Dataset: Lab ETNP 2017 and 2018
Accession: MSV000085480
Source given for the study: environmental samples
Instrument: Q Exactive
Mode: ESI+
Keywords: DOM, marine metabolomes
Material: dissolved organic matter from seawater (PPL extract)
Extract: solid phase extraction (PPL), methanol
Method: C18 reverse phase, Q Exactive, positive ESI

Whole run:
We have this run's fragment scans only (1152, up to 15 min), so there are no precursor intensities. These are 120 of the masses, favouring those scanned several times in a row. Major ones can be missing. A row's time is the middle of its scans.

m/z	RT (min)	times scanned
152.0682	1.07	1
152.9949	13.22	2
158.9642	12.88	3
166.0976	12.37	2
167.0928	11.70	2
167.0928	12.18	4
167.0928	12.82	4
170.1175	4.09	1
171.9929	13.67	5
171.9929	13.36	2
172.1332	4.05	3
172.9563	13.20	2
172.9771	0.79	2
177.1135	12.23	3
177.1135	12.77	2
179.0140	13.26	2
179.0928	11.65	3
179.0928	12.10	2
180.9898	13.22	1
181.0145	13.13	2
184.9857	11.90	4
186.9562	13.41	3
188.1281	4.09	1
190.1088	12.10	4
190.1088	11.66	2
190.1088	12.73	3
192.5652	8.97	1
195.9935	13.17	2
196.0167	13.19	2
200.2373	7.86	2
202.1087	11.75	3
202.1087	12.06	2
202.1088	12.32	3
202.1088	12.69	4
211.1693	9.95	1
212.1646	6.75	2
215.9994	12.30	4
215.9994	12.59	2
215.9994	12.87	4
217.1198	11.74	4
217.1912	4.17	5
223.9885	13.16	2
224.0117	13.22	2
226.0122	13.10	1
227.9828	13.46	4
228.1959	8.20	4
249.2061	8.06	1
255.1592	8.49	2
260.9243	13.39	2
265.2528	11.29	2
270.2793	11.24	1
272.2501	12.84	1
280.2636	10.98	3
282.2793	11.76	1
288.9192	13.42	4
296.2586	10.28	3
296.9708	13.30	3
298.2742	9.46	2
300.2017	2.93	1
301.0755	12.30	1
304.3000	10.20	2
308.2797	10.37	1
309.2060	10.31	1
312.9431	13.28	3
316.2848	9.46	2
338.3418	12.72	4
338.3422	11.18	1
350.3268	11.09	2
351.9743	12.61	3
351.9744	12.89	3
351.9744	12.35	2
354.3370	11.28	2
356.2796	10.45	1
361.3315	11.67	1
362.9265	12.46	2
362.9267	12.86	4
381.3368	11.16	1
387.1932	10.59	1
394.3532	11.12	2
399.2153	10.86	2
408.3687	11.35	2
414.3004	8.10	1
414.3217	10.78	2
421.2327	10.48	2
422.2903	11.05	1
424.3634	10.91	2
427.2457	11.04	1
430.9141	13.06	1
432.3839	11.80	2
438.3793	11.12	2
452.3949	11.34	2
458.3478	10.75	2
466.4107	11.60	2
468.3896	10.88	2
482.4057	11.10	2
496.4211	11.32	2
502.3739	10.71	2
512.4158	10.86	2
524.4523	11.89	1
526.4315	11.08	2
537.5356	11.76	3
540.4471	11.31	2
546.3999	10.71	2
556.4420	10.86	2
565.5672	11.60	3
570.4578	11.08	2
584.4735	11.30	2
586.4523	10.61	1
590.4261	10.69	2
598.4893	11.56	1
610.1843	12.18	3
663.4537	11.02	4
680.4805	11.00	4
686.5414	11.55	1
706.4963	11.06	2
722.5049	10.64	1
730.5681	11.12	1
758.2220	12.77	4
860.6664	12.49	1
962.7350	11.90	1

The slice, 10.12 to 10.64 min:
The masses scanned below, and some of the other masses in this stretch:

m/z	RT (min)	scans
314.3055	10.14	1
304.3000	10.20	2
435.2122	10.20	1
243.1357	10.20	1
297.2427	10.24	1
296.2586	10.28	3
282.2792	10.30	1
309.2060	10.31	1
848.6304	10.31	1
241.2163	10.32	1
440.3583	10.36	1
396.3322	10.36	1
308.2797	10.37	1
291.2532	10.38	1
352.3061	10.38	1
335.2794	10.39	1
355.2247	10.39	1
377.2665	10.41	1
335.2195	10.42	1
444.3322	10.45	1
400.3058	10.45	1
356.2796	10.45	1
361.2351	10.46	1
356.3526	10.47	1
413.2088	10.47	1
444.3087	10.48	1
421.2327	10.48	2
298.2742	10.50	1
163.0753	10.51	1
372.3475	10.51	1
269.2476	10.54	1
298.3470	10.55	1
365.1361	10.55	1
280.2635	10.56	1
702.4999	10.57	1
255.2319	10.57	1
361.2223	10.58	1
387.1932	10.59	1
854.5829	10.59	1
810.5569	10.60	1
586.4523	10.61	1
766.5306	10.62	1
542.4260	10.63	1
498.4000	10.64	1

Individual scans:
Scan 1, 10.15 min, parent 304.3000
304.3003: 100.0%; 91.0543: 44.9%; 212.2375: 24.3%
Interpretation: [M]+ of C21H38N: Benzododecinium, CCCCCCCCCCCC[N+](C)(C)Cc1ccccc1, or an isomer much like it.
Peak assignments:
  m/z 91.0543 C7H7+
  m/z 212.2375 C14H30N+
  m/z 304.3003 C21H38N+ (precursor)

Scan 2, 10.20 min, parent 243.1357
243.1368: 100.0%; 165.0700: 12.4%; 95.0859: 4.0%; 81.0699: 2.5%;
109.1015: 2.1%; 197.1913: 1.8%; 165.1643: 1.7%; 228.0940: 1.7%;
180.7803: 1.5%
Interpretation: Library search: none. No confident formula. By mass alone: 109.1015 C8H13+, 95.0859 C7H11+, 81.0699 C6H9+.

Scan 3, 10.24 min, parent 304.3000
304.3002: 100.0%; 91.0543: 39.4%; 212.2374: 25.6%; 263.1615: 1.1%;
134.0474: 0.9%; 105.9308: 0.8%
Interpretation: Likely formula C21H38N ([M]+, ion C21H38N+). Likely class: Benzene and substituted derivatives.
Peak assignments:
  m/z 91.0543 C7H7+
  m/z 212.2374 C14H30N+
  m/z 304.3002 C21H38N+ (precursor)

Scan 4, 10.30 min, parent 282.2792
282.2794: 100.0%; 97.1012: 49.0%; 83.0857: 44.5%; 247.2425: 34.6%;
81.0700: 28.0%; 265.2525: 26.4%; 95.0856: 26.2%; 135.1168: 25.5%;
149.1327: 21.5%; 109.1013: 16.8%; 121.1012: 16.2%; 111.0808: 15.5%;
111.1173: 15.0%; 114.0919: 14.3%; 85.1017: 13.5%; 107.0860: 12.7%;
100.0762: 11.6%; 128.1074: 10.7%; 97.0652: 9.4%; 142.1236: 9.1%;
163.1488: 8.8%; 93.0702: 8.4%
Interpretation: A weak lead: FA 18:1 amide, C18H35NO, [M+H]+.
Peak assignments:
  m/z 81.0700 C6H9+
  m/z 83.0857 C6H11+
  m/z 85.1017 C6H13+
  m/z 93.0702 C7H9+
  m/z 95.0856 C7H11+
  m/z 97.0652 C6H9O+
  m/z 97.1012 C7H13+
  m/z 100.0762 C5H10NO+
  m/z 107.0860 C8H11+
  m/z 109.1013 C8H13+
  m/z 111.0808 C7H11O+
  m/z 111.1173 C8H15+
  m/z 114.0919 C6H12NO+
  m/z 121.1012 C9H13+
  m/z 128.1074 C7H14NO+
  m/z 135.1168 C10H15+
  m/z 142.1236 C8H16NO+
  m/z 149.1327 C11H17+
  m/z 247.2425 C18H31+
  m/z 265.2525 C18H33O+
  m/z 282.2794 C18H36NO+ (precursor)

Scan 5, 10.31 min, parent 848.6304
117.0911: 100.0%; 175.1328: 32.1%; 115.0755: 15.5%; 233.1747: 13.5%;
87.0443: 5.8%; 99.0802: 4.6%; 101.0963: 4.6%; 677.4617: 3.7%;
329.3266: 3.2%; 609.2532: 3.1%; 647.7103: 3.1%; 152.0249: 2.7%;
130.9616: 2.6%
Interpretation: Likely CC(O)COC(C)COC(C)COC(C)COC(C)COC(C)COC(C)COC(C)COC(C)COC(C)COC(C)COC(C)COC(C)COC(C)CO (C42H86O15, [M+NH4]+).
Possible structures for C42H86O15 [M+NH4]+ (probability):
  CC(O)COC(C)COC(C)COC(C)COC(C)COC(C)COC(C)COC(C)COC(C)COC(C)COC(C)COC(C)COC(C)COC(C)CO, p=0.77
  not listed, p=0.23
Peak assignments:
  m/z 87.0443 C4H7O2+
  m/z 99.0802 C6H11O+
  m/z 101.0963 C6H13O+
  m/z 115.0755 C6H11O2+
  m/z 117.0911 C6H13O2+
  m/z 175.1328 C9H19O3+
  m/z 233.1747 C12H25O4+

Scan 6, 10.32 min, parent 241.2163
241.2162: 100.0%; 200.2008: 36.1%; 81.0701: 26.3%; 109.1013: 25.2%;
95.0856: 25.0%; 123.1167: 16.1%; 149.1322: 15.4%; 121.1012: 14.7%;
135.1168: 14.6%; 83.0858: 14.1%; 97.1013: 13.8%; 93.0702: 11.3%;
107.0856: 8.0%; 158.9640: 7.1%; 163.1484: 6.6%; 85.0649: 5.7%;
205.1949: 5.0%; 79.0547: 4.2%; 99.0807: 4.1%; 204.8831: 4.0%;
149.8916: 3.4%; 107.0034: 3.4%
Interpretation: Likely formula C15H28O2 ([M+H]+, ion C15H29O2+).
Peak assignments:
  m/z 79.0547 C6H7+
  m/z 81.0701 C6H9+
  m/z 83.0858 C6H11+
  m/z 85.0649 C5H9O+
  m/z 93.0702 C7H9+
  m/z 95.0856 C7H11+
  m/z 97.1013 C7H13+
  m/z 99.0807 C6H11O+
  m/z 107.0856 C8H11+
  m/z 109.1013 C8H13+
  m/z 121.1012 C9H13+
  m/z 123.1167 C9H15+
  m/z 163.1484 C12H19+
  m/z 205.1949 C15H25+
  m/z 241.2162 C15H29O2+ (precursor)

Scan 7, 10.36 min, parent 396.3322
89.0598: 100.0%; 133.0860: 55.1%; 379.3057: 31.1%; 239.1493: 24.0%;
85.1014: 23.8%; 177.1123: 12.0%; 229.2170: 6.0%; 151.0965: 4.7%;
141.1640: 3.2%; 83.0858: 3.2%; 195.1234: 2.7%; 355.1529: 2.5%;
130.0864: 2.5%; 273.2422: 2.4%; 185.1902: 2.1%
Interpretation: [M+NH4]+ of C20H42O6; a weak lead is 2-[2-[2-[2-(2-decoxyethoxy)ethoxy]ethoxy]ethoxy]ethanol, CCCCCCCCCCOCCOCCOCCOCCOCCO or something close to it.
Peak assignments:
  m/z 85.1014 C6H13+
  m/z 89.0598 C4H9O2+
  m/z 133.0860 C6H13O3+
  m/z 151.0965 C6H15O4+
  m/z 177.1123 C8H17O4+
  m/z 239.1493 C10H23O6+
  m/z 379.3057 C20H43O6+

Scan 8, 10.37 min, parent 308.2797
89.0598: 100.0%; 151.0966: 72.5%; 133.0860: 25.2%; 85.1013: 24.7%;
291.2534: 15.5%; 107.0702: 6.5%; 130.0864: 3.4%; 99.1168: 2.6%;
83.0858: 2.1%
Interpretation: [M+NH4]+ of C16H34O4; a weak lead is 2-[2-(2-decoxyethoxy)ethoxy]ethanol, CCCCCCCCCCOCCOCCOCCO or something close to it.
Peak assignments:
  m/z 85.1013 C6H13+
  m/z 107.0702 C4H11O3+
  m/z 151.0966 C6H15O4+
  m/z 291.2534 C16H35O4+

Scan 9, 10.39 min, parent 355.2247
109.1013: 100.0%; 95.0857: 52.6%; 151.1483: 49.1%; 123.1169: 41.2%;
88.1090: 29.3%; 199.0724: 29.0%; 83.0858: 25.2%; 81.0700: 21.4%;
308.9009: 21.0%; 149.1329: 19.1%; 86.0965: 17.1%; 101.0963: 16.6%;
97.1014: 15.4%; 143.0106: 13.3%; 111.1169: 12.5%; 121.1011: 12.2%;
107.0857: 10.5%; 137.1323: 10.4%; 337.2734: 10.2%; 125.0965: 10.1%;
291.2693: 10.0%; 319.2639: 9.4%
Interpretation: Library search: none. No confident formula. By mass alone: 151.1483 C11H19+, 149.1329 C11H17+, 137.1323 C10H17+, 125.0965 C8H13O+, 123.1169 C9H15+, 121.1011 C9H13+, 111.1169 C8H15+, 109.1013 C8H13+, 107.0857 C8H11+, 101.0963 C6H13O+, 97.1014 C7H13+, 95.0857 C7H11+, 86.0965 C5H12N+, 83.0858 C6H11+, 81.0700 C6H9+. Often a marker: 86.0965 (leucine or isoleucine immonium); isomers are possible.

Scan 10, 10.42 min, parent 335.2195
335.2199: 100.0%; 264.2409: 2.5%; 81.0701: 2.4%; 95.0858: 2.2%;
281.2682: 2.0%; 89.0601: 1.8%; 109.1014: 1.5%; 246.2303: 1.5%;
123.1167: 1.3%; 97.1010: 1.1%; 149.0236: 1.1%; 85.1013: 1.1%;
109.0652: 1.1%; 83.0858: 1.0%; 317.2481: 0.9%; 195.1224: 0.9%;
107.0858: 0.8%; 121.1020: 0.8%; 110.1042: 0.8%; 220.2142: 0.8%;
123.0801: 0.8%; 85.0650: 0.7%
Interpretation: Likely formula C18H32O4 ([M+Na]+, ion C18H32NaO4+). This scan alone may not settle the call.
Peak assignments:
  m/z 81.0701 C6H9+
  m/z 83.0858 C6H11+
  m/z 85.0650 C5H9O+
  m/z 85.1013 C6H13+
  m/z 95.0858 C7H11+
  m/z 97.1010 C7H13+
  m/z 107.0858 C8H11+
  m/z 109.0652 C7H9O+
  m/z 109.1014 C8H13+
  m/z 121.1020 C9H13+
  m/z 123.0801 C8H11O+
  m/z 123.1167 C9H15+
  m/z 335.2199 C18H32NaO4+ (precursor)

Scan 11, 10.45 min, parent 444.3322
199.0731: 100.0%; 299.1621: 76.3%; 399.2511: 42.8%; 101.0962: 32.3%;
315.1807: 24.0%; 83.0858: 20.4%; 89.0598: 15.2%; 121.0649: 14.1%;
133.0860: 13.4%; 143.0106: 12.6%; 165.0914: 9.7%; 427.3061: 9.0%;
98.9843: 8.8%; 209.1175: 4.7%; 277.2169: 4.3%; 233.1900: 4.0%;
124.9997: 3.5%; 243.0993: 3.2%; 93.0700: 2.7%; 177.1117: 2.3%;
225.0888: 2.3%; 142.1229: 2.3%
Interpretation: Likely formula C24H42O6 ([M+NH4]+, ion C24H46NO6+). Some main peaks are unassigned, so the spectrum may be mixed.

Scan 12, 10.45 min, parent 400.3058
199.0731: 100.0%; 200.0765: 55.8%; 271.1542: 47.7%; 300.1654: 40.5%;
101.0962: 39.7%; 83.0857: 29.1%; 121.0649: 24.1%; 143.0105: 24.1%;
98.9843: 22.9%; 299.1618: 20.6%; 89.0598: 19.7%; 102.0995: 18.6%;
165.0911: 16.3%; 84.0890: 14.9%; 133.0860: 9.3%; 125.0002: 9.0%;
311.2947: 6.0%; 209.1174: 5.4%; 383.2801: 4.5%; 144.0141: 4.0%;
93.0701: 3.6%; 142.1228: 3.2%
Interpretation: Likely formula C22H38O5 ([M+NH4]+, ion C22H42NO5+). Some main peaks are unassigned, so the spectrum may be mixed.

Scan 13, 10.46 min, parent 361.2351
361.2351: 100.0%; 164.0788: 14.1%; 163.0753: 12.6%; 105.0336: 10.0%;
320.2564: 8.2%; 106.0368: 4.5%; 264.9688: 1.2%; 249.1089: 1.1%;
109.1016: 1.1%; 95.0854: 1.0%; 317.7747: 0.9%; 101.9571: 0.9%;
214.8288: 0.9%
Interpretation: Tentative composition C20H34NaO4+.

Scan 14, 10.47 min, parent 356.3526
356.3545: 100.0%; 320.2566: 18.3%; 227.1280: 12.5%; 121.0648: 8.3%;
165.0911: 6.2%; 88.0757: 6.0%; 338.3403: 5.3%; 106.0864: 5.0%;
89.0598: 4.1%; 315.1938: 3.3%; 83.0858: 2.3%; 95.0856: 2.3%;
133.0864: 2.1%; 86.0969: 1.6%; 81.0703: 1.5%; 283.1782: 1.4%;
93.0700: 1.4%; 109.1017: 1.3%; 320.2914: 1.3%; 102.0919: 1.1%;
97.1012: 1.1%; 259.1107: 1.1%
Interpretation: Tentative composition C22H46NO2+. This ion alone may not settle the call.

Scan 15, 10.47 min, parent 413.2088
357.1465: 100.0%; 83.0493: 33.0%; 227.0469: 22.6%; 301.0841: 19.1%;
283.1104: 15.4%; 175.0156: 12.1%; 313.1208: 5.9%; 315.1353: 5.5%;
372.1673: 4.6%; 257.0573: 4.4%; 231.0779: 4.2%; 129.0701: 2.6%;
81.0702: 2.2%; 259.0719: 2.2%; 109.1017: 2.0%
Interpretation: Tentative composition C21H34O6P+.
Peak assignments:
  m/z 83.0493 C5H7O+
  m/z 175.0156 C6H8O4P+
  m/z 227.0469 C10H12O4P+
  m/z 231.0779 C10H16O4P+
  m/z 257.0573 C11H14O5P+
  m/z 283.1104 C14H20O4P+
  m/z 301.0841 C13H18O6P+
  m/z 313.1208 C15H22O5P+
  m/z 315.1353 C15H24O5P+
  m/z 357.1465 C17H26O6P+

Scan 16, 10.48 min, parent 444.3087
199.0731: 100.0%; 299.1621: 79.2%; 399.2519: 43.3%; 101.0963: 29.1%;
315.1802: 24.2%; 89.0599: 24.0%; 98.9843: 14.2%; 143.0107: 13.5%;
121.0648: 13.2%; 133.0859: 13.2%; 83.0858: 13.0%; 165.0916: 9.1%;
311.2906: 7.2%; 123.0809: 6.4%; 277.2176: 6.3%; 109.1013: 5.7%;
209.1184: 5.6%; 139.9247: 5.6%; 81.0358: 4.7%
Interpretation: Tentative composition C20H47NO7P+.
Peak assignments:
  m/z 83.0858 C6H11+
  m/z 89.0599 C4H9O2+
  m/z 98.9843 H4O4P+
  m/z 101.0963 C6H13O+
  m/z 109.1013 C8H13+
  m/z 121.0648 C8H9O+
  m/z 123.0809 C8H11O+
  m/z 133.0859 C6H13O3+
  m/z 143.0107 C2H8O5P+
  m/z 165.0916 C10H13O2+
  m/z 199.0731 C6H16O5P+
  m/z 209.1184 C12H17O3+
  m/z 299.1621 C12H28O6P+
  m/z 399.2519 C18H40O7P+

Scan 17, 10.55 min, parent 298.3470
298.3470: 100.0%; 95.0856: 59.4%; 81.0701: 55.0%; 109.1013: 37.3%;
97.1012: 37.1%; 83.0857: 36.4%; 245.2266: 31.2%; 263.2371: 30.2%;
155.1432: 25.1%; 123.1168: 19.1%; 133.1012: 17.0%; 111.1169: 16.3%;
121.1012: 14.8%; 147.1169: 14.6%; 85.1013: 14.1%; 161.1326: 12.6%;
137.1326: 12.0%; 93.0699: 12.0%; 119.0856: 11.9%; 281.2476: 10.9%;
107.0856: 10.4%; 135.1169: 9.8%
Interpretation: Tentative composition C20H44N+.

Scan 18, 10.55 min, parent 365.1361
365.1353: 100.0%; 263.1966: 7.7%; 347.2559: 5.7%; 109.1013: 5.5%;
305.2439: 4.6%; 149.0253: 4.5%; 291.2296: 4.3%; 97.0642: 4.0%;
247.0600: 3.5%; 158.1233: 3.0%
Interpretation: Tentative composition C20H22NaO5+. This scan alone may not settle the call.

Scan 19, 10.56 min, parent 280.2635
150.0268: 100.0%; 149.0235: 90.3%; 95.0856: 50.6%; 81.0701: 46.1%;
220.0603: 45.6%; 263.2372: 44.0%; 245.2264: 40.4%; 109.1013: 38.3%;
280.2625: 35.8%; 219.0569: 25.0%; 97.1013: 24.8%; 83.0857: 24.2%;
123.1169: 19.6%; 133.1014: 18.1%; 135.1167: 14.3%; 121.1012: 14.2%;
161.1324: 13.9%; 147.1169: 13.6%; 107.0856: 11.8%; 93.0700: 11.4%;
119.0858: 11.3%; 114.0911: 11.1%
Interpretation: Tentative composition C18H34NO+.
Peak assignments:
  m/z 81.0701 C6H9+
  m/z 83.0857 C6H11+
  m/z 93.0700 C7H9+
  m/z 95.0856 C7H11+
  m/z 97.1013 C7H13+
  m/z 107.0856 C8H11+
  m/z 109.1013 C8H13+
  m/z 114.0911 C6H12NO+
  m/z 119.0858 C9H11+
  m/z 121.1012 C9H13+
  m/z 123.1169 C9H15+
  m/z 133.1014 C10H13+
  m/z 135.1167 C10H15+
  m/z 147.1169 C11H15+
  m/z 245.2264 C18H29+
  m/z 263.2372 C18H31O+
  m/z 280.2625 C18H34NO+ (precursor)

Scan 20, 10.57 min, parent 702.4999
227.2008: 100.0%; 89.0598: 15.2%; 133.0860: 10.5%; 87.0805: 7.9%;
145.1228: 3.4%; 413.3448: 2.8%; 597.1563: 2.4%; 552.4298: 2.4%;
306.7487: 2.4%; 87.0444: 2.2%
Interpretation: [M+NH4]+ of C34H68O13; a weak lead is CCCCCCCCCCCC(=O)OCCOCCOCCOCCOCCOCCOCCOCCOCCOCCOCCO or something close to it.
Possible structures for C34H68O13 [M+NH4]+ (probability):
  CCCCCCCCCCCC(=O)OCCOCCOCCOCCOCCOCCOCCOCCOCCOCCOCCO, p=0.41
  not listed, p=0.59
Peak assignments:
  m/z 87.0805 C5H11O+
  m/z 89.0598 C4H9O2+
  m/z 133.0860 C6H13O3+
  m/z 227.2008 C14H27O2+

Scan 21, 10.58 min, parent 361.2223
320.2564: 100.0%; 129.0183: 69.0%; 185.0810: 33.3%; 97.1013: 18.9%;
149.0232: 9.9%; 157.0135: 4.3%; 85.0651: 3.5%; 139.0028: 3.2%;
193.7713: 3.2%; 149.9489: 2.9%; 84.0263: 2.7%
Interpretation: Composition C18H33O7+; not identified further. Likely class: Carboxylic acids and derivatives.
Peak assignments:
  m/z 97.1013 C7H13+
  m/z 129.0183 C5H5O4+
  m/z 149.0232 C8H5O3+
  m/z 157.0135 C6H5O5+
  m/z 185.0810 C9H13O4+

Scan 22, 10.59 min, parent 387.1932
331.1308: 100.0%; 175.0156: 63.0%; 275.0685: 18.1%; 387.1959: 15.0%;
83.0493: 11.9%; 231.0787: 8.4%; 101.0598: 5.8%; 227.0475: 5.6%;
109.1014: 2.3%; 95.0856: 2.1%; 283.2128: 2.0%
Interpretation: Tentative composition C21H27N2O5+. This scan alone may not settle the call.

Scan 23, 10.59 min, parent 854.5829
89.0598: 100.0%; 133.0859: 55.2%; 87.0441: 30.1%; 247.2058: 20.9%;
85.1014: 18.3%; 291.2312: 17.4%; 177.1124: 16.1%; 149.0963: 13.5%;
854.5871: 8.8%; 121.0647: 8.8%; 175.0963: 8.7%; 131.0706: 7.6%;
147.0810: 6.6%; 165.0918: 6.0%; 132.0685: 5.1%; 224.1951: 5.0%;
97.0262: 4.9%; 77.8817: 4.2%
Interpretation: [M+NH4]+ of C43H80O15; a weak lead is CCCCCCCCCc1ccc(OCCOCCOCCOCCOCCOCCOCCOCCOCCOCCOCCOCCOCCOCCO)cc1 or something close to it.
Possible structures for C43H80O15 [M+NH4]+ (probability):
  CCCCCCCCCc1ccc(OCCOCCOCCOCCOCCOCCOCCOCCOCCOCCOCCOCCOCCOCCO)cc1, p=0.33
  CCC(C)CCC(CC)c1ccc(OCCOCCOCCOCCOCCOCCOCCOCCOCCOCCOCCOCCOCCOCCO)cc1, p=0.06
  CCCCCCC(C)(C)c1ccc(OCCOCCOCCOCCOCCOCCOCCOCCOCCOCCOCCOCCOCCOCCO)cc1, p=0.04
  not listed, p=0.57
Peak assignments:
  m/z 85.1014 C6H13+
  m/z 87.0441 C4H7O2+
  m/z 89.0598 C4H9O2+
  m/z 121.0647 C8H9O+
  m/z 131.0706 C6H11O3+
  m/z 133.0859 C6H13O3+
  m/z 147.0810 C10H11O+
  m/z 149.0963 C10H13O+
  m/z 165.0918 C10H13O2+
  m/z 175.0963 C8H15O4+
  m/z 177.1124 C8H17O4+
  m/z 247.2058 C17H27O+
  m/z 291.2312 C19H31O2+
  m/z 854.5871 C43H84NO15+ (precursor)

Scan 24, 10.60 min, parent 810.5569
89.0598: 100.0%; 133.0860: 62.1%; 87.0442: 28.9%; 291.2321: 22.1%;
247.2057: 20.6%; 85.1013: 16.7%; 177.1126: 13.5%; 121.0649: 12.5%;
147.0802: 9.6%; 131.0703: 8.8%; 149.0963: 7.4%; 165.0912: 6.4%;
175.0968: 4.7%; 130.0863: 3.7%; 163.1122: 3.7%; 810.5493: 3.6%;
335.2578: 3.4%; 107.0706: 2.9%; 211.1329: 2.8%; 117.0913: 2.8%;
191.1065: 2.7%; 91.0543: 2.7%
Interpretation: [M+NH4]+ of C41H76O14; a weak lead is CCCCCCCCCc1ccc(OCCOCCOCCOCCOCCOCCOCCOCCOCCOCCOCCOCCOCCO)cc1 or something close to it.
Possible structures for C41H76O14 [M+NH4]+ (probability):
  CCCCCCCCCc1ccc(OCCOCCOCCOCCOCCOCCOCCOCCOCCOCCOCCOCCOCCO)cc1, p=0.23
  CCCCCCC(C)(C)c1ccc(OCCOCCOCCOCCOCCOCCOCCOCCOCCOCCOCCOCCOCCO)cc1, p=0.05
  CCC(C)CCC(CC)c1ccc(OCCOCCOCCOCCOCCOCCOCCOCCOCCOCCOCCOCCOCCO)cc1, p=0.05
  CCCCCC(C)(CC)c1ccc(OCCOCCOCCOCCOCCOCCOCCOCCOCCOCCOCCOCCOCCO)cc1, p=0.03
  not listed, p=0.64
Peak assignments:
  m/z 85.1013 C6H13+
  m/z 87.0442 C4H7O2+
  m/z 89.0598 C4H9O2+
  m/z 121.0649 C8H9O+
  m/z 131.0703 C6H11O3+
  m/z 133.0860 C6H13O3+
  m/z 147.0802 C10H11O+
  m/z 149.0963 C10H13O+
  m/z 165.0912 C10H13O2+
  m/z 175.0968 C8H15O4+
  m/z 177.1126 C8H17O4+
  m/z 247.2057 C17H27O+
  m/z 291.2321 C19H31O2+
  m/z 810.5493 C41H80NO14+ (precursor)

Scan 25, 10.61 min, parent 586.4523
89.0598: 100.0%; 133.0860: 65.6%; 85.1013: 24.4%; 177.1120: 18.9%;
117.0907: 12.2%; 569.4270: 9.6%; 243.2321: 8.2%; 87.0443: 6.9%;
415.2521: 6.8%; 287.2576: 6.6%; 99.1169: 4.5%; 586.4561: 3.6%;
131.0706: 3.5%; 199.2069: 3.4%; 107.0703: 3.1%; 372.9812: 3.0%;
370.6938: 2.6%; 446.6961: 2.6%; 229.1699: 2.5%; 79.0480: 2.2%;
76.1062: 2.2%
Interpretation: [M+NH4]+ of C29H60O10; probably CCCCCCCCCCCOCCOCCOCCOCCOCCOCCOCCOCCOCCO or a near isomer. Likely class: Organooxygen compounds.
Peak assignments:
  m/z 85.1013 C6H13+
  m/z 87.0443 C4H7O2+
  m/z 89.0598 C4H9O2+
  m/z 99.1169 C7H15+
  m/z 117.0907 C6H13O2+
  m/z 133.0860 C6H13O3+
  m/z 177.1120 C8H17O4+
  m/z 243.2321 C15H31O2+
  m/z 287.2576 C17H35O3+
  m/z 569.4270 C29H61O10+
  m/z 586.4561 C29H64NO10+ (precursor)

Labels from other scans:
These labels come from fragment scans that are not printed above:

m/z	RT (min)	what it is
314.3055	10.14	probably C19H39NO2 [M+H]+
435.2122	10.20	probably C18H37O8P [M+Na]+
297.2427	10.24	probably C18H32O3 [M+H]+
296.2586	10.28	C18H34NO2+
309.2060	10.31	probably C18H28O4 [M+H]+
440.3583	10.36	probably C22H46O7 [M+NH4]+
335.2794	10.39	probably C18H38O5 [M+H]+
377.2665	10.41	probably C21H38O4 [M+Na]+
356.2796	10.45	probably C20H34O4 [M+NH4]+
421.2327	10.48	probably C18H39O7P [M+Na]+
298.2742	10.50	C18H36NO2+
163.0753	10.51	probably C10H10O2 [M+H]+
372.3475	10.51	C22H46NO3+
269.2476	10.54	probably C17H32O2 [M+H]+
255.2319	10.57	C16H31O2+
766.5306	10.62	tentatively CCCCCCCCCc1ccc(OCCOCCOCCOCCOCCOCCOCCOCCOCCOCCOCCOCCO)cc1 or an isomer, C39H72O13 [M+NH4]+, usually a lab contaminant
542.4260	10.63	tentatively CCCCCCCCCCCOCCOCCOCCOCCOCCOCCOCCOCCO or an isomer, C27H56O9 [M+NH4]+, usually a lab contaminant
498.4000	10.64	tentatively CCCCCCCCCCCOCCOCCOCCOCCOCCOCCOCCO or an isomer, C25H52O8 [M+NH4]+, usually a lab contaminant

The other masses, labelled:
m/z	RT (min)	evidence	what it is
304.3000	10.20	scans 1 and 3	Benzododecinium or an isomer, C21H38N [M]+, usually a lab contaminant
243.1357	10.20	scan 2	unlabelled
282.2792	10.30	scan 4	tentatively FA 18:1 amide, C18H35NO [M+H]+, usually a lab contaminant
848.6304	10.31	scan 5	likely CC(O)COC(C)COC(C)COC(C)COC(C)COC(C)COC(C)COC(C)COC(C)COC(C)COC(C)COC(C)COC(C)COC(C)CO, C42H86O15 [M+NH4]+, usually a lab contaminant
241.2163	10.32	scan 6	probably C15H28O2 [M+H]+
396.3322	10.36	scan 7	tentatively 2-[2-[2-[2-(2-decoxyethoxy)ethoxy]ethoxy]ethoxy]ethanol or an isomer, C20H42O6 [M+NH4]+, usually a lab contaminant
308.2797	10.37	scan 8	tentatively 2-[2-(2-decoxyethoxy)ethoxy]ethanol or an isomer, C16H34O4 [M+NH4]+, usually a lab contaminant
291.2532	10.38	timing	probably [M+H]+ of the molecule that gives 308.2797 (tentatively 2-[2-(2-decoxyethoxy)ethoxy]ethanol or an isomer), usually a lab contaminant
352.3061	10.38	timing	probably [M+NH4]+ of the molecule that gives 335.2794 (C18H38O5)
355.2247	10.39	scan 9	unlabelled
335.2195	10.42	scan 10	probably C18H32O4 [M+Na]+
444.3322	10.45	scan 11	probably C24H42O6 [M+NH4]+ (the spectrum may be mixed)
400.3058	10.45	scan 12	probably C22H38O5 [M+NH4]+ (the spectrum may be mixed)
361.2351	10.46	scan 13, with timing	probably [M+Na]+ of the molecule that gives 356.2796 (C20H34O4)
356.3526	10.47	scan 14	tentatively C22H46NO2+
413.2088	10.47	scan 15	tentatively C21H34O6P+
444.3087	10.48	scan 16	tentatively C20H47NO7P+
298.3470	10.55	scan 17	tentatively C20H44N+
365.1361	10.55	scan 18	tentatively C20H22NaO5+
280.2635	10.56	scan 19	tentatively C18H34NO+
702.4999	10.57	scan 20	tentatively CCCCCCCCCCCC(=O)OCCOCCOCCOCCOCCOCCOCCOCCOCCOCCOCCO or an isomer, C34H68O13 [M+NH4]+, usually a lab contaminant
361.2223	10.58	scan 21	C18H33O7+
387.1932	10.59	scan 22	tentatively C21H27N2O5+
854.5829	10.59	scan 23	tentatively CCCCCCCCCc1ccc(OCCOCCOCCOCCOCCOCCOCCOCCOCCOCCOCCOCCOCCOCCO)cc1 or an isomer, C43H80O15 [M+NH4]+, usually a lab contaminant
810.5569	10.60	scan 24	tentatively CCCCCCCCCc1ccc(OCCOCCOCCOCCOCCOCCOCCOCCOCCOCCOCCOCCOCCO)cc1 or an isomer, C41H76O14 [M+NH4]+, usually a lab contaminant
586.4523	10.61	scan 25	likely CCCCCCCCCCCOCCOCCOCCOCCOCCOCCOCCOCCOCCO or an isomer, C29H60O10 [M+NH4]+, usually a lab contaminant

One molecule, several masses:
- At 10.37 min, 2 masses probably come from one molecule, tentatively 2-[2-(2-decoxyethoxy)ethoxy]ethanol or an isomer (C16H34O4), usually a lab contaminant: 308.2797 [M+NH4]+ and 291.2532 [M+H]+.
- At 10.39 min, 2 masses probably come from one molecule, C18H38O5: 335.2794 [M+H]+ and 352.3061 [M+NH4]+.
- At 10.45 min, 2 masses probably come from one molecule, C20H34O4: 356.2796 [M+NH4]+ and 361.2351 [M+Na]+.